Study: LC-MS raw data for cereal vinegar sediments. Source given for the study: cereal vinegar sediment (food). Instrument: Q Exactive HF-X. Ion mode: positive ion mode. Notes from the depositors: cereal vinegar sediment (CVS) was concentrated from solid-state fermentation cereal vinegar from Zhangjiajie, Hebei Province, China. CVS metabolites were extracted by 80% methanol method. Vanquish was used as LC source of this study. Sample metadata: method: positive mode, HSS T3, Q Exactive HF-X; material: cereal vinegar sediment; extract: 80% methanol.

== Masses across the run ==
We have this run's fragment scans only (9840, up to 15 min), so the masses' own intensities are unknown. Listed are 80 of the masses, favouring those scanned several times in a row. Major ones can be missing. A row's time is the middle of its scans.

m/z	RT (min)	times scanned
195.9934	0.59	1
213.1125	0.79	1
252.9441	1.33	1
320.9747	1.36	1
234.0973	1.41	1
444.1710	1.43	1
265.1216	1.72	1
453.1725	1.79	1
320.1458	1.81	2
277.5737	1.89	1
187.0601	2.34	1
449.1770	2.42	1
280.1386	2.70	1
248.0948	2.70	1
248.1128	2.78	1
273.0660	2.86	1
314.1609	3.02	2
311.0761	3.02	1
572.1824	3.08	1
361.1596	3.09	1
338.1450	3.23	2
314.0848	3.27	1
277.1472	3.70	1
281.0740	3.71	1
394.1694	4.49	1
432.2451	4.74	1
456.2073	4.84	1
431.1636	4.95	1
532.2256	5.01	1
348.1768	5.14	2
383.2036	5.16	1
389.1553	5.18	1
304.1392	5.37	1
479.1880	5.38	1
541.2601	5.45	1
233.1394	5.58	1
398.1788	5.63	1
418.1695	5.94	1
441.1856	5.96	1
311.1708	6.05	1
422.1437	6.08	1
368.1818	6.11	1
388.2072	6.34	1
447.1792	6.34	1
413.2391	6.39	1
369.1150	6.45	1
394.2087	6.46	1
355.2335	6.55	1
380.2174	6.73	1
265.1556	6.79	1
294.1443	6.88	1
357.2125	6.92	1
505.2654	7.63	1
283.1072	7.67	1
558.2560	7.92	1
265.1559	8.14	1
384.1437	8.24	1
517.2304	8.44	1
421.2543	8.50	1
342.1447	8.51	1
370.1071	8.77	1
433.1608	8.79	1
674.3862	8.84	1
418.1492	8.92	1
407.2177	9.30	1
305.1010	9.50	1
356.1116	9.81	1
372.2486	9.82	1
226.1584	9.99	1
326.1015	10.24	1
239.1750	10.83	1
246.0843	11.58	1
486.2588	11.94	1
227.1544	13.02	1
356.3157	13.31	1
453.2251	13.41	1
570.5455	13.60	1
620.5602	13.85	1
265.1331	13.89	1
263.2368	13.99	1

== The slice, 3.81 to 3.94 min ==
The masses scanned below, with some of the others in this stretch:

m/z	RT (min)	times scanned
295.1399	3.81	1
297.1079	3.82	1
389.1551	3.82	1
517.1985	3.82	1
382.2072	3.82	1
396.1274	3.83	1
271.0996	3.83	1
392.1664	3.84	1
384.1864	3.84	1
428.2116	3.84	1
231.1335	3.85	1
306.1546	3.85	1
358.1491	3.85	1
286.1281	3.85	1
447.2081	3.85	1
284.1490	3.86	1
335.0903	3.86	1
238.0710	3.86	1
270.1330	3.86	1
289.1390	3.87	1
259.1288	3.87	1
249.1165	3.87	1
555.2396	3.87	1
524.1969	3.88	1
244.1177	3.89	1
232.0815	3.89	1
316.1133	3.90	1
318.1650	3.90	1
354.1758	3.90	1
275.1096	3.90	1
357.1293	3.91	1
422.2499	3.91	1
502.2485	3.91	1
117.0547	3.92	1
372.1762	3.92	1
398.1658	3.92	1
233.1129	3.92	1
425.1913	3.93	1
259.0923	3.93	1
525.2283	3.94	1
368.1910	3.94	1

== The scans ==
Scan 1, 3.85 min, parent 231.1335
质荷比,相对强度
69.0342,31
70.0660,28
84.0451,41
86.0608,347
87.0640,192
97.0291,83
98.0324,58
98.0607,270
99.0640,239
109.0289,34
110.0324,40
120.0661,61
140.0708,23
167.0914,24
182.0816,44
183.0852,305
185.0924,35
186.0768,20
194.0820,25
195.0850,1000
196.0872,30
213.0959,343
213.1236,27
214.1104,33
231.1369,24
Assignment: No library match. Formula: undetermined. Small ions: 120.0661 C4H10NO3+, 98.0607 C5H8NO+, 97.0291 C5H5O2+, 86.0608 C4H8NO+.

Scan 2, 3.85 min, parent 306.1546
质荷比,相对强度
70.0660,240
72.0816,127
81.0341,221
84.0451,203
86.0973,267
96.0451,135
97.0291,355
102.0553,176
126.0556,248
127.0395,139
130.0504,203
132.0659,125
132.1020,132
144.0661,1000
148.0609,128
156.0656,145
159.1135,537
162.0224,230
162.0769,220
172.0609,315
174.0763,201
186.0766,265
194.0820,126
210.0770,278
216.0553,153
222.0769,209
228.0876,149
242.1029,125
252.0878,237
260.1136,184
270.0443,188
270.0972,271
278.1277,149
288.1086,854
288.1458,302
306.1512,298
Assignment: Best ion formula, uncertain: C13H24NO7+. (p = 0.81).
Peaks:
288.1458: C13H22NO6+
260.1136: C11H18NO6+
242.1029: C11H16NO5+
228.0876: C10H14NO5+
222.0769: C11H12NO4+
210.0770: C10H12NO4+
194.0820: C10H12NO3+
186.0766: C8H12NO4+
174.0763: C7H12NO4+
172.0609: C7H10NO4+
162.0769: C6H12NO4+
156.0656: C7H10NO3+
148.0609: C5H10NO4+
144.0661: C6H10NO3+
132.1020: C6H14NO2+
132.0659: C5H10NO3+
130.0504: C5H8NO3+
127.0395: C6H7O3+
126.0556: C6H8NO2+
102.0553: C4H8NO2+
97.0291: C5H5O2+
96.0451: C5H6NO+
86.0973: C5H12N+
84.0451: C4H6NO+
81.0341: C5H5O+
72.0816: C4H10N+
70.0660: C4H8N+

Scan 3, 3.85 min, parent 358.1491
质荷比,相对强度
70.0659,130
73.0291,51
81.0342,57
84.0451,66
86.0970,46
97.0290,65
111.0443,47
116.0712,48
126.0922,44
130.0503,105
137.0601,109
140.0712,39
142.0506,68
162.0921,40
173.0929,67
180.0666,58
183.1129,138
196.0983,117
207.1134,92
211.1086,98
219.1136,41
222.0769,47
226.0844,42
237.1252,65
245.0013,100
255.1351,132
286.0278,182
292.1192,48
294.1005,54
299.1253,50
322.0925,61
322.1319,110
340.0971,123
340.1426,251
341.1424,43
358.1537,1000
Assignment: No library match. Formula: undetermined. Neutral losses: C6H10O5 to 196.0983. Small ions: 173.0929 C7H13N2O3+, 142.0506 C6H8NO3+, 140.0712 C7H10NO2+, 130.0503 C5H8NO3+, 126.0922 C7H12NO+, 116.0712 C5H10NO2+, 111.0443 C6H7O2+, 97.0290 C5H5O2+, 86.0970 C5H12N+, 84.0451 C4H6NO+, 81.0342 C5H5O+, 73.0291 C3H5O2+, 70.0659 C4H8N+. Commonly read as 86.0970 (leucine or isoleucine immonium), 84.0451 (glutamate or glutamine fragment), 70.0659 (proline immonium), though other structures fit.

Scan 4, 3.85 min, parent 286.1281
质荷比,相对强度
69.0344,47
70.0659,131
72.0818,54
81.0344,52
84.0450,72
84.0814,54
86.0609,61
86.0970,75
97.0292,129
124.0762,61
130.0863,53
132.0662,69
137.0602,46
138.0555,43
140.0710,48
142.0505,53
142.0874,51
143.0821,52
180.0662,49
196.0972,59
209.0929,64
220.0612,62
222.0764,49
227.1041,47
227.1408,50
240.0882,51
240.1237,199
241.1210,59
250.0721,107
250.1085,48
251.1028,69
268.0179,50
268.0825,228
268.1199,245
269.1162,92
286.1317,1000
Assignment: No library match. Formula: undetermined. Neutral losses: H2O to 268.1199, CH2O2 to 240.1237, C2H6O to 240.0882, C6H10O5 to 124.0762. Small ions: 143.0821 C6H11N2O2+, 142.0874 C7H12NO2+, 142.0505 C6H8NO3+, 140.0710 C7H10NO2+, 138.0555 C7H8NO2+, 132.0662 C5H10NO3+, 124.0762 C7H10NO+, 97.0292 C5H5O2+, 86.0970 C5H12N+, 86.0609 C4H8NO+, 84.0814 C5H10N+, 84.0450 C4H6NO+, 70.0659 C4H8N+, 69.0344 C4H5O+. Commonly read as 86.0970 (leucine or isoleucine immonium), 84.0814 (lysine or pipecolate immonium), 84.0450 (glutamate or glutamine fragment), though other structures fit.

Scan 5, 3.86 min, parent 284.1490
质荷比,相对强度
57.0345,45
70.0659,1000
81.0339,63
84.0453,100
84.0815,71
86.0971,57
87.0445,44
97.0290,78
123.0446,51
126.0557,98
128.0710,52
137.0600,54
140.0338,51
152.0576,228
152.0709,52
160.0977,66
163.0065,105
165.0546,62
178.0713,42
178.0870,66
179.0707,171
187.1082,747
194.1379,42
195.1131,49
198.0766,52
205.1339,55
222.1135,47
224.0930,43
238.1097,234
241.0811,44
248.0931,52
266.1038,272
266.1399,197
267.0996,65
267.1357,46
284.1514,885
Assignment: Best ion formula, uncertain: C14H22NO5+.

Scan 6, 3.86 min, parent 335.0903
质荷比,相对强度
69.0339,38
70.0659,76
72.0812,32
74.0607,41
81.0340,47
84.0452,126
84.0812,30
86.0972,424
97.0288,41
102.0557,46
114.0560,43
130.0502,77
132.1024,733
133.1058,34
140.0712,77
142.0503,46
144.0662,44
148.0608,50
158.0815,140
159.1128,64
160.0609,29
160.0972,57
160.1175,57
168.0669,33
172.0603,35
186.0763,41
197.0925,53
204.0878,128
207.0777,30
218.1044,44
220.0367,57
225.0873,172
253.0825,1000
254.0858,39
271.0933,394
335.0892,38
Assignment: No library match. Candidate ion formulas, none certain: C12H19N2O7S+, score 0.65. The first would be C12H18N2O7S as [M+H]+. Assuming C12H19N2O7S+: fragment formulas: 271.0933 C11H15N2O6+, 253.0825 C11H13N2O5+, 225.0873 C10H13N2O4+, 204.0878 C8H14NO5+, 197.0925 C9H13N2O3+, 186.0763 C8H12NO4+, 160.0972 C7H14NO3+, 159.1128 C7H15N2O2+, 158.0815 C7H12NO3+, 148.0608 C5H10NO4+, 144.0662 C6H10NO3+, 142.0503 C6H8NO3+, 140.0712 C7H10NO2+, 132.1024 C6H14NO2+, 130.0502 C5H8NO3+, 114.0560 C5H8NO2+, 102.0557 C4H8NO2+, 97.0288 C5H5O2+, 86.0972 C5H12N+, 84.0452 C4H6NO+, 81.0340 C5H5O+, 74.0607 C3H8NO+, 70.0659 C4H8N+.

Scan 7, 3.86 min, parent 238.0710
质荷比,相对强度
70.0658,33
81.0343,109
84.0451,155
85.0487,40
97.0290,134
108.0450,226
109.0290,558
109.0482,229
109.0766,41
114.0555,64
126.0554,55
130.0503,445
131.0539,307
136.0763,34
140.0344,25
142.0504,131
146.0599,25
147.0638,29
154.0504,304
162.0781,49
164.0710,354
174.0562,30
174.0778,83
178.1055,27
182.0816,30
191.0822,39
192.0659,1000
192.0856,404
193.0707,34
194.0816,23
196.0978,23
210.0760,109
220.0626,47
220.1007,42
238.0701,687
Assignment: Ion formula C11H12NO5+; adduct and structure open. (p = 1.00). Likely class: Carboxylic acids and derivatives.
Peaks:
238.0701: C11H12NO5+ precursor
192.0659: C10H10NO3+
164.0710: C9H10NO2+
154.0504: C7H8NO3+
142.0504: C6H8NO3+
130.0503: C5H8NO3+
126.0554: C6H8NO2+
114.0555: C5H8NO2+
109.0290: C6H5O2+
108.0450: C6H6NO+
97.0290: C5H5O2+
84.0451: C4H6NO+
81.0343: C5H5O+

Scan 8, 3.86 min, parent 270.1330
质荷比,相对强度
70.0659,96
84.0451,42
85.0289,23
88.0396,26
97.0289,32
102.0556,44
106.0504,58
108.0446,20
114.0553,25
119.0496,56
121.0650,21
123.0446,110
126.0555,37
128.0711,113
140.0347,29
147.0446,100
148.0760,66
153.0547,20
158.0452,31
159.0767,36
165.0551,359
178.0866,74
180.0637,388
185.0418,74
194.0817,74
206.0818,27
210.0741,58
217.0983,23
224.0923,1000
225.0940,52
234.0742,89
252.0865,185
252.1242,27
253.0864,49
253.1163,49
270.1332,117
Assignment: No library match. Formula: undetermined. Neutral losses: C2H6O to 224.0923. Small ions: 148.0760 C9H10NO+, 128.0711 C6H10NO2+, 123.0446 C7H7O2+, 106.0504 C3H8NO3+, 70.0659 C4H8N+.

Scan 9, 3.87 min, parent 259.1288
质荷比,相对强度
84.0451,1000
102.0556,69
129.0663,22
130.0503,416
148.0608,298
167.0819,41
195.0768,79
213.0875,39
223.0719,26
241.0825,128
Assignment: C11H19N2O5+; most likely C11H18N2O5 as [M+H]+. No structure assigned. (p = 0.88). Likely class: Carboxylic acids and derivatives.
Peaks:
195.0768: C9H11N2O3+
167.0819: C8H11N2O2+
148.0608: C5H10NO4+
130.0503: C5H8NO3+
102.0556: C4H8NO2+
84.0451: C4H6NO+

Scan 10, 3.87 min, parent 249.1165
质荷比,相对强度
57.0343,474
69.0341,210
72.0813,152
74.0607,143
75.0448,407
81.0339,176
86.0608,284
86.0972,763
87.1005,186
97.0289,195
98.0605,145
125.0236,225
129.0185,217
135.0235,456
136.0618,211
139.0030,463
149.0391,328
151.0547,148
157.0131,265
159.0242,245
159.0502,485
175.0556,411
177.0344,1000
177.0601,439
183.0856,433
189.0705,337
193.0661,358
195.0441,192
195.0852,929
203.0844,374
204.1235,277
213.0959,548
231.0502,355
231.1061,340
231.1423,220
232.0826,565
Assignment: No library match. Formula: undetermined. Neutral losses: H2O to 231.1061, 2 H2O to 213.0959, 3 H2O to 195.0852. Small ions: 75.0448 C3H7O2+, 69.0341 C4H5O+, 57.0343 C3H5O+.

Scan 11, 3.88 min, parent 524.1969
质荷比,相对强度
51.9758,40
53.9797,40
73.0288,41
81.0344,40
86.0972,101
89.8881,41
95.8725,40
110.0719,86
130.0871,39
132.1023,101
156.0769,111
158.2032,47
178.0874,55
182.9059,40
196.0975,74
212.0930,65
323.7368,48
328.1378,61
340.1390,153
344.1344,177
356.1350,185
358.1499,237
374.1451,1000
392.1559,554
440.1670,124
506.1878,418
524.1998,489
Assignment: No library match. Formula: undetermined. Neutral losses: H2O to 506.1878, C5H8O4 to 392.1559, C6H12O6 to 344.1344. Small ions: 132.1023 C6H14NO2+, 110.0719 C5H8N3+, 86.0972 C5H12N+.

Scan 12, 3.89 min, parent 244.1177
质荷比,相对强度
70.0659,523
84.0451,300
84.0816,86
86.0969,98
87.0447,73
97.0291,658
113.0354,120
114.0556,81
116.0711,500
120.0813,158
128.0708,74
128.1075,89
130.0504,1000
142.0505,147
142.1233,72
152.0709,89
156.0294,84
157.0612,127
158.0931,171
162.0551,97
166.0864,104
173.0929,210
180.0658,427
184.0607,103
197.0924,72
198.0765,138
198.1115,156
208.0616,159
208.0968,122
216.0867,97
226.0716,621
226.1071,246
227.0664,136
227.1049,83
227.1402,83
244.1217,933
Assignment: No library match. Formula: undetermined. Neutral losses: 2 H2O to 208.0968, C2H6O to 198.0765. Small ions: 173.0929 C7H13N2O3+, 152.0709 C8H10NO2+, 142.1233 C8H16NO+, 142.0505 C6H8NO3+, 130.0504 C5H8NO3+, 128.1075 C7H14NO+, 128.0708 C6H10NO2+, 120.0813 C8H10N+, 116.0711 C5H10NO2+, 114.0556 C5H8NO2+, 97.0291 C5H5O2+, 87.0447 C4H7O2+, 86.0969 C5H12N+, 84.0816 C5H10N+, 84.0451 C4H6NO+, 70.0659 C4H8N+. Commonly read as 120.0813 (phenylalanine immonium), 84.0451 (glutamate or glutamine fragment), 70.0659 (proline immonium), though other structures fit.

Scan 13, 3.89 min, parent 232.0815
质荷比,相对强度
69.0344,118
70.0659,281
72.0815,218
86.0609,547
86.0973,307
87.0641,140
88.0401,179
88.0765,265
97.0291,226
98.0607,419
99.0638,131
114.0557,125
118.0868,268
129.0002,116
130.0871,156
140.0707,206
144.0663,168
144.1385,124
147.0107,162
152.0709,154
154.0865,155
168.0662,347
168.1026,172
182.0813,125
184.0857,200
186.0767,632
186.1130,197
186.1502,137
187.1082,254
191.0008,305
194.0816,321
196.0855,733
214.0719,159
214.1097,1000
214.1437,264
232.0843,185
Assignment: Best ion formula, uncertain: C9H14NO6+. (p = 0.72).
Peaks:
232.0843: C9H14NO6+ precursor
214.0719: C9H12NO5+
186.0767: C8H12NO4+
168.0662: C8H10NO3+
154.0865: C8H12NO2+
152.0709: C8H10NO2+
144.0663: C6H10NO3+
140.0707: C7H10NO2+
130.0871: C6H12NO2+
118.0868: C5H12NO2+
114.0557: C5H8NO2+
98.0607: C5H8NO+
97.0291: C5H5O2+
88.0765: C4H10NO+
88.0401: C3H6NO2+
86.0973: C5H12N+
86.0609: C4H8NO+
72.0815: C4H10N+
70.0659: C4H8N+
69.0344: C4H5O+

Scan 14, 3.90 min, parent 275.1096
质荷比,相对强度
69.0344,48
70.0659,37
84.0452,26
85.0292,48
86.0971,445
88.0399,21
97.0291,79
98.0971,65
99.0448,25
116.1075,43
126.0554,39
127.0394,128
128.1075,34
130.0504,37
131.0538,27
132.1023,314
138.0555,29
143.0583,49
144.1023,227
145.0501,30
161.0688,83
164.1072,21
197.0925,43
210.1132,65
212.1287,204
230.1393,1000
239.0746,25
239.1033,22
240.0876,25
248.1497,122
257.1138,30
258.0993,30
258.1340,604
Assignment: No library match. Formula: undetermined. Small ions: 97.0291 C5H5O2+.

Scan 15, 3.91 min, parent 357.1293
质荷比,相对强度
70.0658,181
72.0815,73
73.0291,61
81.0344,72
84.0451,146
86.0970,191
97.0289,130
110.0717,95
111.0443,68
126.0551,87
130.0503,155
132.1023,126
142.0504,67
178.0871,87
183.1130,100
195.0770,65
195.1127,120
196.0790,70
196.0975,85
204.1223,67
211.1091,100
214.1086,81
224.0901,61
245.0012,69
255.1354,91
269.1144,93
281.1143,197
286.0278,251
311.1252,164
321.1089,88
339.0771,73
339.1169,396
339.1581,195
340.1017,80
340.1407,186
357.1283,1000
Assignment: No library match. Formula: undetermined. Neutral losses: 2 H2O to 321.1089, CH2O2 to 311.1252, C6H10O5 to 195.0770. Small ions: 142.0504 C6H8NO3+, 132.1023 C6H14NO2+, 130.0503 C5H8NO3+, 126.0551 C6H8NO2+, 111.0443 C6H7O2+, 110.0717 C5H8N3+, 97.0289 C5H5O2+, 86.0970 C5H12N+, 84.0451 C4H6NO+, 81.0344 C5H5O+, 73.0291 C3H5O2+, 72.0815 C4H10N+, 70.0658 C4H8N+. Commonly read as 110.0717 (histidine immonium), 86.0970 (leucine or isoleucine immonium), 84.0451 (glutamate or glutamine fragment), though other structures fit.

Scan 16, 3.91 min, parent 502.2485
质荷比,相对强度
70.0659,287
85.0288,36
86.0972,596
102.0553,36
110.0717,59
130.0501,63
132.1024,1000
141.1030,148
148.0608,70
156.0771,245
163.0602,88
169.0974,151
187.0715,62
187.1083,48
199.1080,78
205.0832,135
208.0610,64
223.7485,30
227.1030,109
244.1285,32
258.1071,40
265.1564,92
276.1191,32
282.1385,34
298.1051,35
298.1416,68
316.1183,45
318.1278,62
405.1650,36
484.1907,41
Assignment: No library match. Formula: undetermined. Small ions: 156.0771 C6H10N3O2+, 141.1030 C7H13N2O+, 132.1024 C6H14NO2+, 130.0501 C5H8NO3+, 110.0717 C5H8N3+, 86.0972 C5H12N+, 70.0659 C4H8N+. Commonly read as 86.0972 (leucine or isoleucine immonium), 70.0659 (proline immonium), though other structures fit.

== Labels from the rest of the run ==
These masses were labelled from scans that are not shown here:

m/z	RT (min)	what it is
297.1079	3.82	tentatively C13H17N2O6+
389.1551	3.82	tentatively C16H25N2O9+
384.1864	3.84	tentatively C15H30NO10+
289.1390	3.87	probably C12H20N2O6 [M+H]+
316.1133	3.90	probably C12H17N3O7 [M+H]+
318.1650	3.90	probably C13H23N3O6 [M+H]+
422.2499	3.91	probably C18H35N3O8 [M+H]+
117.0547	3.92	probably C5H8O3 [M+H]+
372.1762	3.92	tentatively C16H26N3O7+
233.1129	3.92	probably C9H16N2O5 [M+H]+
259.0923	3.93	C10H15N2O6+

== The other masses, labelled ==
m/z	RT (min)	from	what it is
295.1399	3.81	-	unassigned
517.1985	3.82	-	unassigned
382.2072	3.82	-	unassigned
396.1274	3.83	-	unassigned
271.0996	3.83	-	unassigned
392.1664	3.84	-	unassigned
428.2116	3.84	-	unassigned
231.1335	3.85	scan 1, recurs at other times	unassigned (perhaps background, or a peak's tail)
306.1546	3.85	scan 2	tentatively C13H24NO7+
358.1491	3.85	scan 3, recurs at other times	unassigned (perhaps background, or a peak's tail)
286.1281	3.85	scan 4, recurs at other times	unassigned (perhaps background, or a peak's tail)
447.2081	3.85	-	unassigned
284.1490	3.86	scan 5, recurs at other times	tentatively C14H22NO5+ (perhaps background, or a peak's tail)
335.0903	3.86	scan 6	unassigned
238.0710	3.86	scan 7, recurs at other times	C11H12NO5+ (perhaps background, or a peak's tail)
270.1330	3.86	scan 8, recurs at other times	unassigned (perhaps background, or a peak's tail)
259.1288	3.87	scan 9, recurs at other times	probably C11H18N2O5 [M+H]+ (perhaps background, or a peak's tail)
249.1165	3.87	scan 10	unassigned
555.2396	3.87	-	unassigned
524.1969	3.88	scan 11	unassigned
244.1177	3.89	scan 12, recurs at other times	unassigned (perhaps background, or a peak's tail)
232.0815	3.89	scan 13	tentatively C9H14NO6+
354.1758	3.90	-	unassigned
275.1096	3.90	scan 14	unassigned
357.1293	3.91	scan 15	unassigned
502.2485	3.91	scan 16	unassigned
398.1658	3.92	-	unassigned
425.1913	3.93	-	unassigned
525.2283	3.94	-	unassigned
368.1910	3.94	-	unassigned